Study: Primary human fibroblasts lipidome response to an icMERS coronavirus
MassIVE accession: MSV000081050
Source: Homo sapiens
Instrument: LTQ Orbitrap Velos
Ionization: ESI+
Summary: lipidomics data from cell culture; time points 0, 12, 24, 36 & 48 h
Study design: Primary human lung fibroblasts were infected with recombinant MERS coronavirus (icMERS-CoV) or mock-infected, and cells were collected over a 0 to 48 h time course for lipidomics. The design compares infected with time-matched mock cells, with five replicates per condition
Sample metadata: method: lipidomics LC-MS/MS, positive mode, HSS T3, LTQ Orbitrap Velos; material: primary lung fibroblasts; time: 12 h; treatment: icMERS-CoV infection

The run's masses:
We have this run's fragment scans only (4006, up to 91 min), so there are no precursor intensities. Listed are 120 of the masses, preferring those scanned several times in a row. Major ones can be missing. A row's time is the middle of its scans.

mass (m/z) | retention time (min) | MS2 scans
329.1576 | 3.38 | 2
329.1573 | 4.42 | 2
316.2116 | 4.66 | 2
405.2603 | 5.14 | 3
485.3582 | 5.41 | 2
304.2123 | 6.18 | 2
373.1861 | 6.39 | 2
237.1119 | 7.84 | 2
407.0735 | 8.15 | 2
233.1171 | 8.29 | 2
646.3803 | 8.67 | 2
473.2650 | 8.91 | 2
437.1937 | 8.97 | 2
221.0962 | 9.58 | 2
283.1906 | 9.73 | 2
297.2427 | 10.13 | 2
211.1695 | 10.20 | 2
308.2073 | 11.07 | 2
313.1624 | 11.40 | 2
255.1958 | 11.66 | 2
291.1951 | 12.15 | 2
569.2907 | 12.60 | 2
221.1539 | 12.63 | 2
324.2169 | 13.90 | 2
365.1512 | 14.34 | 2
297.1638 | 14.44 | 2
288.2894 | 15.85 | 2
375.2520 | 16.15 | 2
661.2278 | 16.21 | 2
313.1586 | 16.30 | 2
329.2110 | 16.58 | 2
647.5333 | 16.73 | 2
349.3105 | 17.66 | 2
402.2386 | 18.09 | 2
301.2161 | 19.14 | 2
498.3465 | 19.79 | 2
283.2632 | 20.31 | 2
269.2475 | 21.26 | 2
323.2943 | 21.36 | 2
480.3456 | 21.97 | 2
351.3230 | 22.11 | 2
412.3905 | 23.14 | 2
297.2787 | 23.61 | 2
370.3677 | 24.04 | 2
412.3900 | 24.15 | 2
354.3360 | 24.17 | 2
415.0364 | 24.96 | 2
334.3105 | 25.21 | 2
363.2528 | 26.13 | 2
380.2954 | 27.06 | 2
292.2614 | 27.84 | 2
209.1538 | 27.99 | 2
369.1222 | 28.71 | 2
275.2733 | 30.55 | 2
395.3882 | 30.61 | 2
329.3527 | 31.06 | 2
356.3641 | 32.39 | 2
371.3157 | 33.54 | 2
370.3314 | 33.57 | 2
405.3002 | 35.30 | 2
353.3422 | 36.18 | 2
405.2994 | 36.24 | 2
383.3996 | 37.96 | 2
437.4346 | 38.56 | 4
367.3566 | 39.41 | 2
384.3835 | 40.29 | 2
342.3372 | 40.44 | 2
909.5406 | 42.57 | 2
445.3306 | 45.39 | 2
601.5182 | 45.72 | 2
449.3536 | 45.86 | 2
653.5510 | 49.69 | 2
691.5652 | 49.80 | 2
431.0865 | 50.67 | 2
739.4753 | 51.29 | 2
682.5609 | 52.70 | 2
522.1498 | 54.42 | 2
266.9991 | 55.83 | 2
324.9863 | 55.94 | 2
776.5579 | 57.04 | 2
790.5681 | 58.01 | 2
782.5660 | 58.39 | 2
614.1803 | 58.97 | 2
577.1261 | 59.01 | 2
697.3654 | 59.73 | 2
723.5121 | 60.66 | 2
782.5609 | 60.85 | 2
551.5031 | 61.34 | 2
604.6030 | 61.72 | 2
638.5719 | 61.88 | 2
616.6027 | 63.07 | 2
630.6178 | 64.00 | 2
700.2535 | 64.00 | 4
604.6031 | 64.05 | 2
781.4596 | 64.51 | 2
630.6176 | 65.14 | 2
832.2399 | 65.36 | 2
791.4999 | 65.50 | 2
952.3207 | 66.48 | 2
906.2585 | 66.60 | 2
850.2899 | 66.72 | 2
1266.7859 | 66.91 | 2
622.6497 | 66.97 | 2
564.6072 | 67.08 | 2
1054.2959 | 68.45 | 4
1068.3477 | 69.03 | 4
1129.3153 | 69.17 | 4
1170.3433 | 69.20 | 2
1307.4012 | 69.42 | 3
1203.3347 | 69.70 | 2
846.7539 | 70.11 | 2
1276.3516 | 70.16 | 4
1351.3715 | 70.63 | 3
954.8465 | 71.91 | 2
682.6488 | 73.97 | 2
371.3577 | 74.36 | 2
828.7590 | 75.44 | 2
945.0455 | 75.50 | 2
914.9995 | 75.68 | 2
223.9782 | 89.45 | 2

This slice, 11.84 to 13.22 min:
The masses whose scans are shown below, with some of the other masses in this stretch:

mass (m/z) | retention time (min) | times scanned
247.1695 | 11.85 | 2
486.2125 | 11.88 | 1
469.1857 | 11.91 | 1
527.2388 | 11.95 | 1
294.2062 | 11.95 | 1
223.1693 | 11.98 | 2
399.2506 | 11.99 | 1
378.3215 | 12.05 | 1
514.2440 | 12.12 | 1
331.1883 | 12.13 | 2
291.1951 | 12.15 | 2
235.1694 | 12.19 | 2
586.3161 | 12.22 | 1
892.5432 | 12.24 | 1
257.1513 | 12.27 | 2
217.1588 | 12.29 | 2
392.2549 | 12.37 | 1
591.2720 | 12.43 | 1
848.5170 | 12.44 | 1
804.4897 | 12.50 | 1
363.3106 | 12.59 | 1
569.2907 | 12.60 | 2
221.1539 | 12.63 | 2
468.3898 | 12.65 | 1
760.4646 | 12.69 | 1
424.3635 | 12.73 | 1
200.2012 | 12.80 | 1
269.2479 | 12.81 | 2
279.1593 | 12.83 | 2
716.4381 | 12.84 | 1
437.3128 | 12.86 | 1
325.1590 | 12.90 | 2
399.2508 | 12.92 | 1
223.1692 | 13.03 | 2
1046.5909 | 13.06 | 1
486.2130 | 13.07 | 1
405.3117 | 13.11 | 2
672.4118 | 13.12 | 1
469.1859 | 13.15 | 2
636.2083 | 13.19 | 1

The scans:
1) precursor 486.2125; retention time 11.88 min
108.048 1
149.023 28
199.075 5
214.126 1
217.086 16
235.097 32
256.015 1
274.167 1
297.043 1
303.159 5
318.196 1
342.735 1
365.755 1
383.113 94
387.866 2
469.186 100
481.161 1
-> Likely formula C26H28O8 ([M+NH4]+, ion C26H32NO8+).
Annotated peaks: 469.186: C26H29O8+ | 383.113: C21H19O7+ | 303.159: C18H23O4+ | 235.097: C13H15O4+ | 217.086: C13H13O3+ | 199.075: C13H11O2+ | 149.023: C8H5O3+
Structure candidates for C26H28O8 [M+NH4]+, most likely first: CC1(C)COC(=O)c2ccc(cc2)C(=O)OCC(C)(C)COC(=O)c2ccc(cc2)C(=O)OC1 0.23 | CC1(C)COC(=O)c2cccc(c2)C(=O)OCC(C)(C)COC(=O)c2cccc(c2)C(=O)OC1 0.20 | CC1(C)COC(=O)c2ccccc2C(=O)OCC(C)(C)COC(=O)c2ccccc2C(=O)OC1 0.17 | O=C1OCCCCCOC(=O)c2ccc(cc2)C(=O)OCCCCCOC(=O)c2ccc1cc2 0.04 | not listed 0.36

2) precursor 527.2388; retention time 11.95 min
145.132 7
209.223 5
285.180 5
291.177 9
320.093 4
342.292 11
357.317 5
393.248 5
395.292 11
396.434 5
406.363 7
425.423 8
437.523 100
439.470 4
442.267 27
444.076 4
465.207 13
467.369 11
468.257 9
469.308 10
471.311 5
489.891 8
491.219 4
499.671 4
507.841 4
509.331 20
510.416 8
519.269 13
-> Best ion formula, uncertain: C28H35N2O8+. This ion alone may not settle the call. Some main peaks are unassigned, so the spectrum may be mixed.

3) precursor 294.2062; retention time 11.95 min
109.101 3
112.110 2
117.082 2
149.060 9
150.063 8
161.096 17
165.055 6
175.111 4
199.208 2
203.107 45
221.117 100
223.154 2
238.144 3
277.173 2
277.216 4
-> Likely formula C17H24O3 ([M+NH4]+, ion C17H28NO3+). Likely class: Benzene and substituted derivatives.
Annotated peaks: 221.117: C13H17O3+ | 175.111: C12H15O+ | 165.055: C9H9O3+ | 161.096: C11H13O+ | 149.060: C9H9O2+

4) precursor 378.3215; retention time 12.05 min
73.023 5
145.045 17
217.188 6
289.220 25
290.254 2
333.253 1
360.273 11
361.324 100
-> Best ion formula, uncertain: C20H44NO5+. A better scan would help confirm this. Some main peaks are unassigned, so the spectrum may be mixed.

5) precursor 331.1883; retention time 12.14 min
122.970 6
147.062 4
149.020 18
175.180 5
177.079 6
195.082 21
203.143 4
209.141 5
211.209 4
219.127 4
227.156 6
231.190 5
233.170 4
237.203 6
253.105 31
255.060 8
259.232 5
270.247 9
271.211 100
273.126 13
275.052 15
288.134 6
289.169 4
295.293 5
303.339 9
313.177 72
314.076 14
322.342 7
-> Best ion formula, uncertain: C18H28NaO4+. A better scan would help confirm this. Some main peaks are unassigned, so the spectrum may be mixed.

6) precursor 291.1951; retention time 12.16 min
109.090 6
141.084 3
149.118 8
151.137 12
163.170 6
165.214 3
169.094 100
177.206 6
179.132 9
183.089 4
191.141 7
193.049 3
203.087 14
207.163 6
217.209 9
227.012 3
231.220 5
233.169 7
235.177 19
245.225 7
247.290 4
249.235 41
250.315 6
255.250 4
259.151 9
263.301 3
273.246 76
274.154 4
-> The ion is C18H27O3+. A better scan would help confirm this. Some main peaks are unassigned, so the spectrum may be mixed.

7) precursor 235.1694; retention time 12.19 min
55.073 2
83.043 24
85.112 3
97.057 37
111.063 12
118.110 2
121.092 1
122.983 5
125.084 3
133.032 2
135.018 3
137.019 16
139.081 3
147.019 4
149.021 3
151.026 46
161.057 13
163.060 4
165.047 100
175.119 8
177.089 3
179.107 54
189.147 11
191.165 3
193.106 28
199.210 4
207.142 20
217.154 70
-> Best ion formula, uncertain: C15H23O2+. Some main peaks are unassigned, so the spectrum may be mixed.

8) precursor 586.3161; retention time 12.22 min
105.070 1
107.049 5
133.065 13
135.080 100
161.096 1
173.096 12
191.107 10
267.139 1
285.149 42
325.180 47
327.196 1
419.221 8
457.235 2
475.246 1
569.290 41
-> [M+NH4]+ of C36H40O6; a weak lead is CC(C)(c1ccc(O)cc1)c1ccc(OCC(O)COc2ccc(C(C)(C)c3ccc(OCC4CO4)cc3)cc2)cc1 or something close to it. Likely class: Benzene and substituted derivatives.
Annotated peaks: 569.290: C36H41O6+ | 419.221: C27H31O4+ | 325.180: C21H25O3+ | 285.149: C18H21O3+ | 191.107: C12H15O2+ | 173.096: C12H13O+ | 135.080: C9H11O+ | 133.065: C9H9O+ | 107.049: C7H7O+
Structure candidates for C36H40O6 [M+NH4]+, most likely first: CC(C)(c1ccc(O)cc1)c1ccc(OCC(O)COc2ccc(C(C)(C)c3ccc(OCC4CO4)cc3)cc2)cc1 0.39 | CC1(C)c2ccc(cc2)OCC(O)COc2ccc(cc2)C(C)(C)c2ccc(cc2)OCC(O)COc2ccc1cc2 0.32 | not listed 0.29

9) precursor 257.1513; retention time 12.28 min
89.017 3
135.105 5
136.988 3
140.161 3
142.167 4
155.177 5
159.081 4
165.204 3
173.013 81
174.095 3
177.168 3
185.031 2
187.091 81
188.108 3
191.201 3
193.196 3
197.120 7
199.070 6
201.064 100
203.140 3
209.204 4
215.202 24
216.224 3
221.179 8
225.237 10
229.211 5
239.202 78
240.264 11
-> The ion is C15H22NaO2+. This ion alone may not settle the call. Some main peaks are unassigned, so the spectrum may be mixed.

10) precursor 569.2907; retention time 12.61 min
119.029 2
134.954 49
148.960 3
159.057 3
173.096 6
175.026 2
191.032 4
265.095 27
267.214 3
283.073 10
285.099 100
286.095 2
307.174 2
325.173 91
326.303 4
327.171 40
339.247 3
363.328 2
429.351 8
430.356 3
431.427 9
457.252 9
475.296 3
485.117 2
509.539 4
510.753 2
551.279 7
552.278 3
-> Best ion formula, uncertain: C36H41O6+. A better scan would help confirm this. Some main peaks are unassigned, so the spectrum may be mixed.

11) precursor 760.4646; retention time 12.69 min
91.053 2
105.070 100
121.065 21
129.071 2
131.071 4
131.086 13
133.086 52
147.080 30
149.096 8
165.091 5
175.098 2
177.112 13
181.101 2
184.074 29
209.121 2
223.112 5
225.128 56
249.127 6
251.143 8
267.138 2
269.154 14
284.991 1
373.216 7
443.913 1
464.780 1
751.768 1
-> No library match. No confident formula. By mass alone: 149.096 C10H13O+, 133.086 C6H13O3+, 131.086 C10H11+, 121.065 C8H9O+, 105.070 C8H9+. Commonly read as 133.086 (polyethylene glycol unit), though other structures fit.

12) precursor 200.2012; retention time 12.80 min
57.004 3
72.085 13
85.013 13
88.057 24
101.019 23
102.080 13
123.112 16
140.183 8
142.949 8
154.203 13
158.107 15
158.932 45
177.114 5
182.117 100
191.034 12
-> Best ion formula, uncertain: C12H26NO+. Some main peaks are unassigned, so the spectrum may be mixed.

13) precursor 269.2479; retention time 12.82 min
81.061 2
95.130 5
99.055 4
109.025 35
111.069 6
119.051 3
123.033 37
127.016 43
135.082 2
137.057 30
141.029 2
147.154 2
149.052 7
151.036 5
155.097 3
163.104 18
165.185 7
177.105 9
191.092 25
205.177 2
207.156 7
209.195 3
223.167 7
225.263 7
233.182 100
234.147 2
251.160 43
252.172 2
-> The ion is C17H33O2+. A better scan would help confirm this. Some main peaks are unassigned, so the spectrum may be mixed.

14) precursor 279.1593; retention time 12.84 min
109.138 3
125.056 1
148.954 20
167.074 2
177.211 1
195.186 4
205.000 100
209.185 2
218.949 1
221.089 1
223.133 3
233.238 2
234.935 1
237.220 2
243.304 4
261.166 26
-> The ion is C16H23O4+. A better scan would help confirm this. Some main peaks are unassigned, so the spectrum may be mixed.

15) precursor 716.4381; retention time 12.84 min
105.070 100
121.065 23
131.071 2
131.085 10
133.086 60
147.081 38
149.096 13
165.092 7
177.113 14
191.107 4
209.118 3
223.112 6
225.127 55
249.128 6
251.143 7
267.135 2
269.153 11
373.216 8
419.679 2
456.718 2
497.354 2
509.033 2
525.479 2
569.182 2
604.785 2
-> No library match. Ranked ion formulas (unconfirmed): C40H62NO10+ 0.31. By mass alone: 149.096 C10H13O+, 133.086 C6H13O3+, 131.085 C10H11+, 121.065 C8H9O+, 105.070 C8H9+. Commonly read as 133.086 (polyethylene glycol unit), though other structures fit.

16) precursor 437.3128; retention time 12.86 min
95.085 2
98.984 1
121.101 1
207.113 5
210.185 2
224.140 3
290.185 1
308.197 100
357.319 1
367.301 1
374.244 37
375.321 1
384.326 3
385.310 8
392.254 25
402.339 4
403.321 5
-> Best ion formula, uncertain: C23H41N4O4+.
Annotated peaks: 392.254: C21H34N3O4+ | 374.244: C21H32N3O3+ | 308.197: C16H26N3O3+ | 207.113: C11H15N2O2+

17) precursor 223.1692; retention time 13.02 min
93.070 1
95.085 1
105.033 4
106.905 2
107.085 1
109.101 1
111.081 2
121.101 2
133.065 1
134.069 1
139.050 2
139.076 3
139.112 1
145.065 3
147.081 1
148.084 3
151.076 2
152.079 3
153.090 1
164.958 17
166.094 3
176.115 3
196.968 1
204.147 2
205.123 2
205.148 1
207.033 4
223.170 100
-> Best ion formula, uncertain: C14H23O2+. A better scan would help confirm this.

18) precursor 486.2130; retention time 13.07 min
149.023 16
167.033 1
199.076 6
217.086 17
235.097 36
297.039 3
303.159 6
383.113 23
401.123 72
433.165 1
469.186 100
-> Likely formula C26H28O8 ([M+NH4]+, ion C26H32NO8+).
Annotated peaks: 469.186: C26H29O8+ | 401.123: C21H21O8+ | 383.113: C21H19O7+ | 303.159: C18H23O4+ | 235.097: C13H15O4+ | 217.086: C13H13O3+ | 199.076: C13H11O2+ | 149.023: C8H5O3+
Structure candidates for C26H28O8 [M+NH4]+, most likely first: CC1(C)COC(=O)c2cccc(c2)C(=O)OCC(C)(C)COC(=O)c2cccc(c2)C(=O)OC1 0.17 | CC1(C)COC(=O)c2ccc(cc2)C(=O)OCC(C)(C)COC(=O)c2ccc(cc2)C(=O)OC1 0.16 | O=C1OCCCCCOC(=O)c2ccc(cc2)C(=O)OCCCCCOC(=O)c2ccc1cc2 0.15 | CC1(C)COC(=O)c2ccccc2C(=O)OCC(C)(C)COC(=O)c2ccccc2C(=O)OC1 0.04 | not listed 0.48

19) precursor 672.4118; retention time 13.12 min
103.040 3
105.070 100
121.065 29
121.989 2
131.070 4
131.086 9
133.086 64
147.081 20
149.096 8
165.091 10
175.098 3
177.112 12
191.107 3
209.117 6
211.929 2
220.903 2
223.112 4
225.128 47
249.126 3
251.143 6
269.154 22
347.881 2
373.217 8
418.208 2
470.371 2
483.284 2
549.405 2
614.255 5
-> Likely formula C38H54O9 ([M+NH4]+, ion C38H58NO9+).
Annotated peaks: 269.154: C18H21O2+ | 251.143: C18H19O+ | 225.128: C16H17O+ | 223.112: C16H15O+ | 209.117: C12H17O3+ | 165.091: C10H13O2+ | 149.096: C10H13O+ | 147.081: C10H11O+ | 131.086: C10H11+ | 121.065: C8H9O+ | 105.070: C8H9+
Structure candidates for C38H54O9 [M+NH4]+, most likely first: CC(OCCOCCOCCOCCOCCOCCOCCOCCOc1ccc(C(C)c2ccccc2)cc1)c1ccccc1 (in silico) 0.15 | not listed 0.85

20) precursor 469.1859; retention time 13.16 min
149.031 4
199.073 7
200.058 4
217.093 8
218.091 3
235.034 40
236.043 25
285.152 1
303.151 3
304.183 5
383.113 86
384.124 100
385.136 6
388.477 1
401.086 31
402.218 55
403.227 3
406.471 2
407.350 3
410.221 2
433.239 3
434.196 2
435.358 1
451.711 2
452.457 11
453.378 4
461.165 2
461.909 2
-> Appears at about the same time as scan 18, and together they fit one molecule, C26H28O8, as [M+NH4]+ there and [M+H]+ here. The ion is then C26H29O8+.

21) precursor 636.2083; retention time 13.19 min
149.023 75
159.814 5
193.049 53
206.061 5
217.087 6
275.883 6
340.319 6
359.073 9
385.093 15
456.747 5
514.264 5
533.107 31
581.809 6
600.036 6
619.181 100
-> Likely formula C33H30O12 ([M+NH4]+, ion C33H34NO12+).
Annotated peaks: 619.181: C33H31O12+ | 533.107: C28H21O11+ | 385.093: C20H17O8+ | 206.061: C14H8NO+ | 193.049: C10H9O4+ | 149.023: C8H5O3+

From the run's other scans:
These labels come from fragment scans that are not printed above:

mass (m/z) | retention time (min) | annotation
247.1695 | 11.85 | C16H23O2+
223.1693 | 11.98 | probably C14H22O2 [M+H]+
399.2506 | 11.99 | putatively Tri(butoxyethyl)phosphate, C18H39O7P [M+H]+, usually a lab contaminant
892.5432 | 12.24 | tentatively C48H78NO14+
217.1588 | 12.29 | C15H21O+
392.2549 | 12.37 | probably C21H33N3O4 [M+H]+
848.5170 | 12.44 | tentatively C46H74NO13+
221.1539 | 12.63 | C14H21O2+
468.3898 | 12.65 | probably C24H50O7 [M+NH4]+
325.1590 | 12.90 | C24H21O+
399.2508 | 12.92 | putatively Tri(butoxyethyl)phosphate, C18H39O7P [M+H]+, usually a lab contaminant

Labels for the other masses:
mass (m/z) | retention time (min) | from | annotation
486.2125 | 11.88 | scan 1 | probably C26H28O8 [M+NH4]+
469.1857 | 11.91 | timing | probably [M+H]+ of the molecule that gives 486.2125 (C26H28O8)
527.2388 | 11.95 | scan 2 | tentatively C28H35N2O8+ (the spectrum may be mixed)
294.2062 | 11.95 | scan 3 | probably C17H24O3 [M+NH4]+
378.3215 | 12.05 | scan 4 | tentatively C20H44NO5+ (the spectrum may be mixed)
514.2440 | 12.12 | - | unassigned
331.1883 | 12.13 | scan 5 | tentatively C18H28NaO4+ (the spectrum may be mixed)
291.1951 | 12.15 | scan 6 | probably C18H27O3+ (the spectrum may be mixed)
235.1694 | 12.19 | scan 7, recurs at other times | tentatively C15H23O2+ (the spectrum may be mixed) (perhaps background, or a peak's tail)
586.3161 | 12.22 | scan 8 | tentatively CC(C)(c1ccc(O)cc1)c1ccc(OCC(O)COc2ccc(C(C)(C)c3ccc(OCC4CO4)cc3)cc2)cc1 or an isomer, C36H40O6 [M+NH4]+, usually a lab contaminant
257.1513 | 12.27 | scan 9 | probably C15H22NaO2+ (the spectrum may be mixed)
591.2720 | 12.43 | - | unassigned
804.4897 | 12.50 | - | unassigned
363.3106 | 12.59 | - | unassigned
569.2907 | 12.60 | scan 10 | tentatively C36H41O6+ (the spectrum may be mixed)
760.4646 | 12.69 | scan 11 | unassigned
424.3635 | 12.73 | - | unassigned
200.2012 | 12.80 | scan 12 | tentatively C12H26NO+ (the spectrum may be mixed)
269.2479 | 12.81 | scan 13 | probably C17H33O2+ (the spectrum may be mixed)
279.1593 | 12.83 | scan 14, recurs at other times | probably C16H23O4+ (the spectrum may be mixed) (perhaps background, or a peak's tail)
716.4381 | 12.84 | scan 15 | unassigned
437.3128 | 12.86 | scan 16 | tentatively C23H41N4O4+
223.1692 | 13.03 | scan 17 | tentatively C14H23O2+
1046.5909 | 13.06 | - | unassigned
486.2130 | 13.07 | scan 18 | probably C26H28O8 [M+NH4]+
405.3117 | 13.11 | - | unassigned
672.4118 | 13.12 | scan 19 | probably C38H54O9 [M+NH4]+
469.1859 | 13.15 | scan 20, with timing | probably [M+H]+ of the molecule that gives 486.2130 (C26H28O8)
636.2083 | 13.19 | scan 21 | probably C33H30O12 [M+NH4]+

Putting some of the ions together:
- At 11.88 min, 2 masses probably come from one molecule, C26H28O8: 486.2125 [M+NH4]+ and 469.1857 [M+H]+.
- At 13.07 min, 2 masses probably come from one molecule, C26H28O8: 486.2130 [M+NH4]+ and 469.1859 [M+H]+.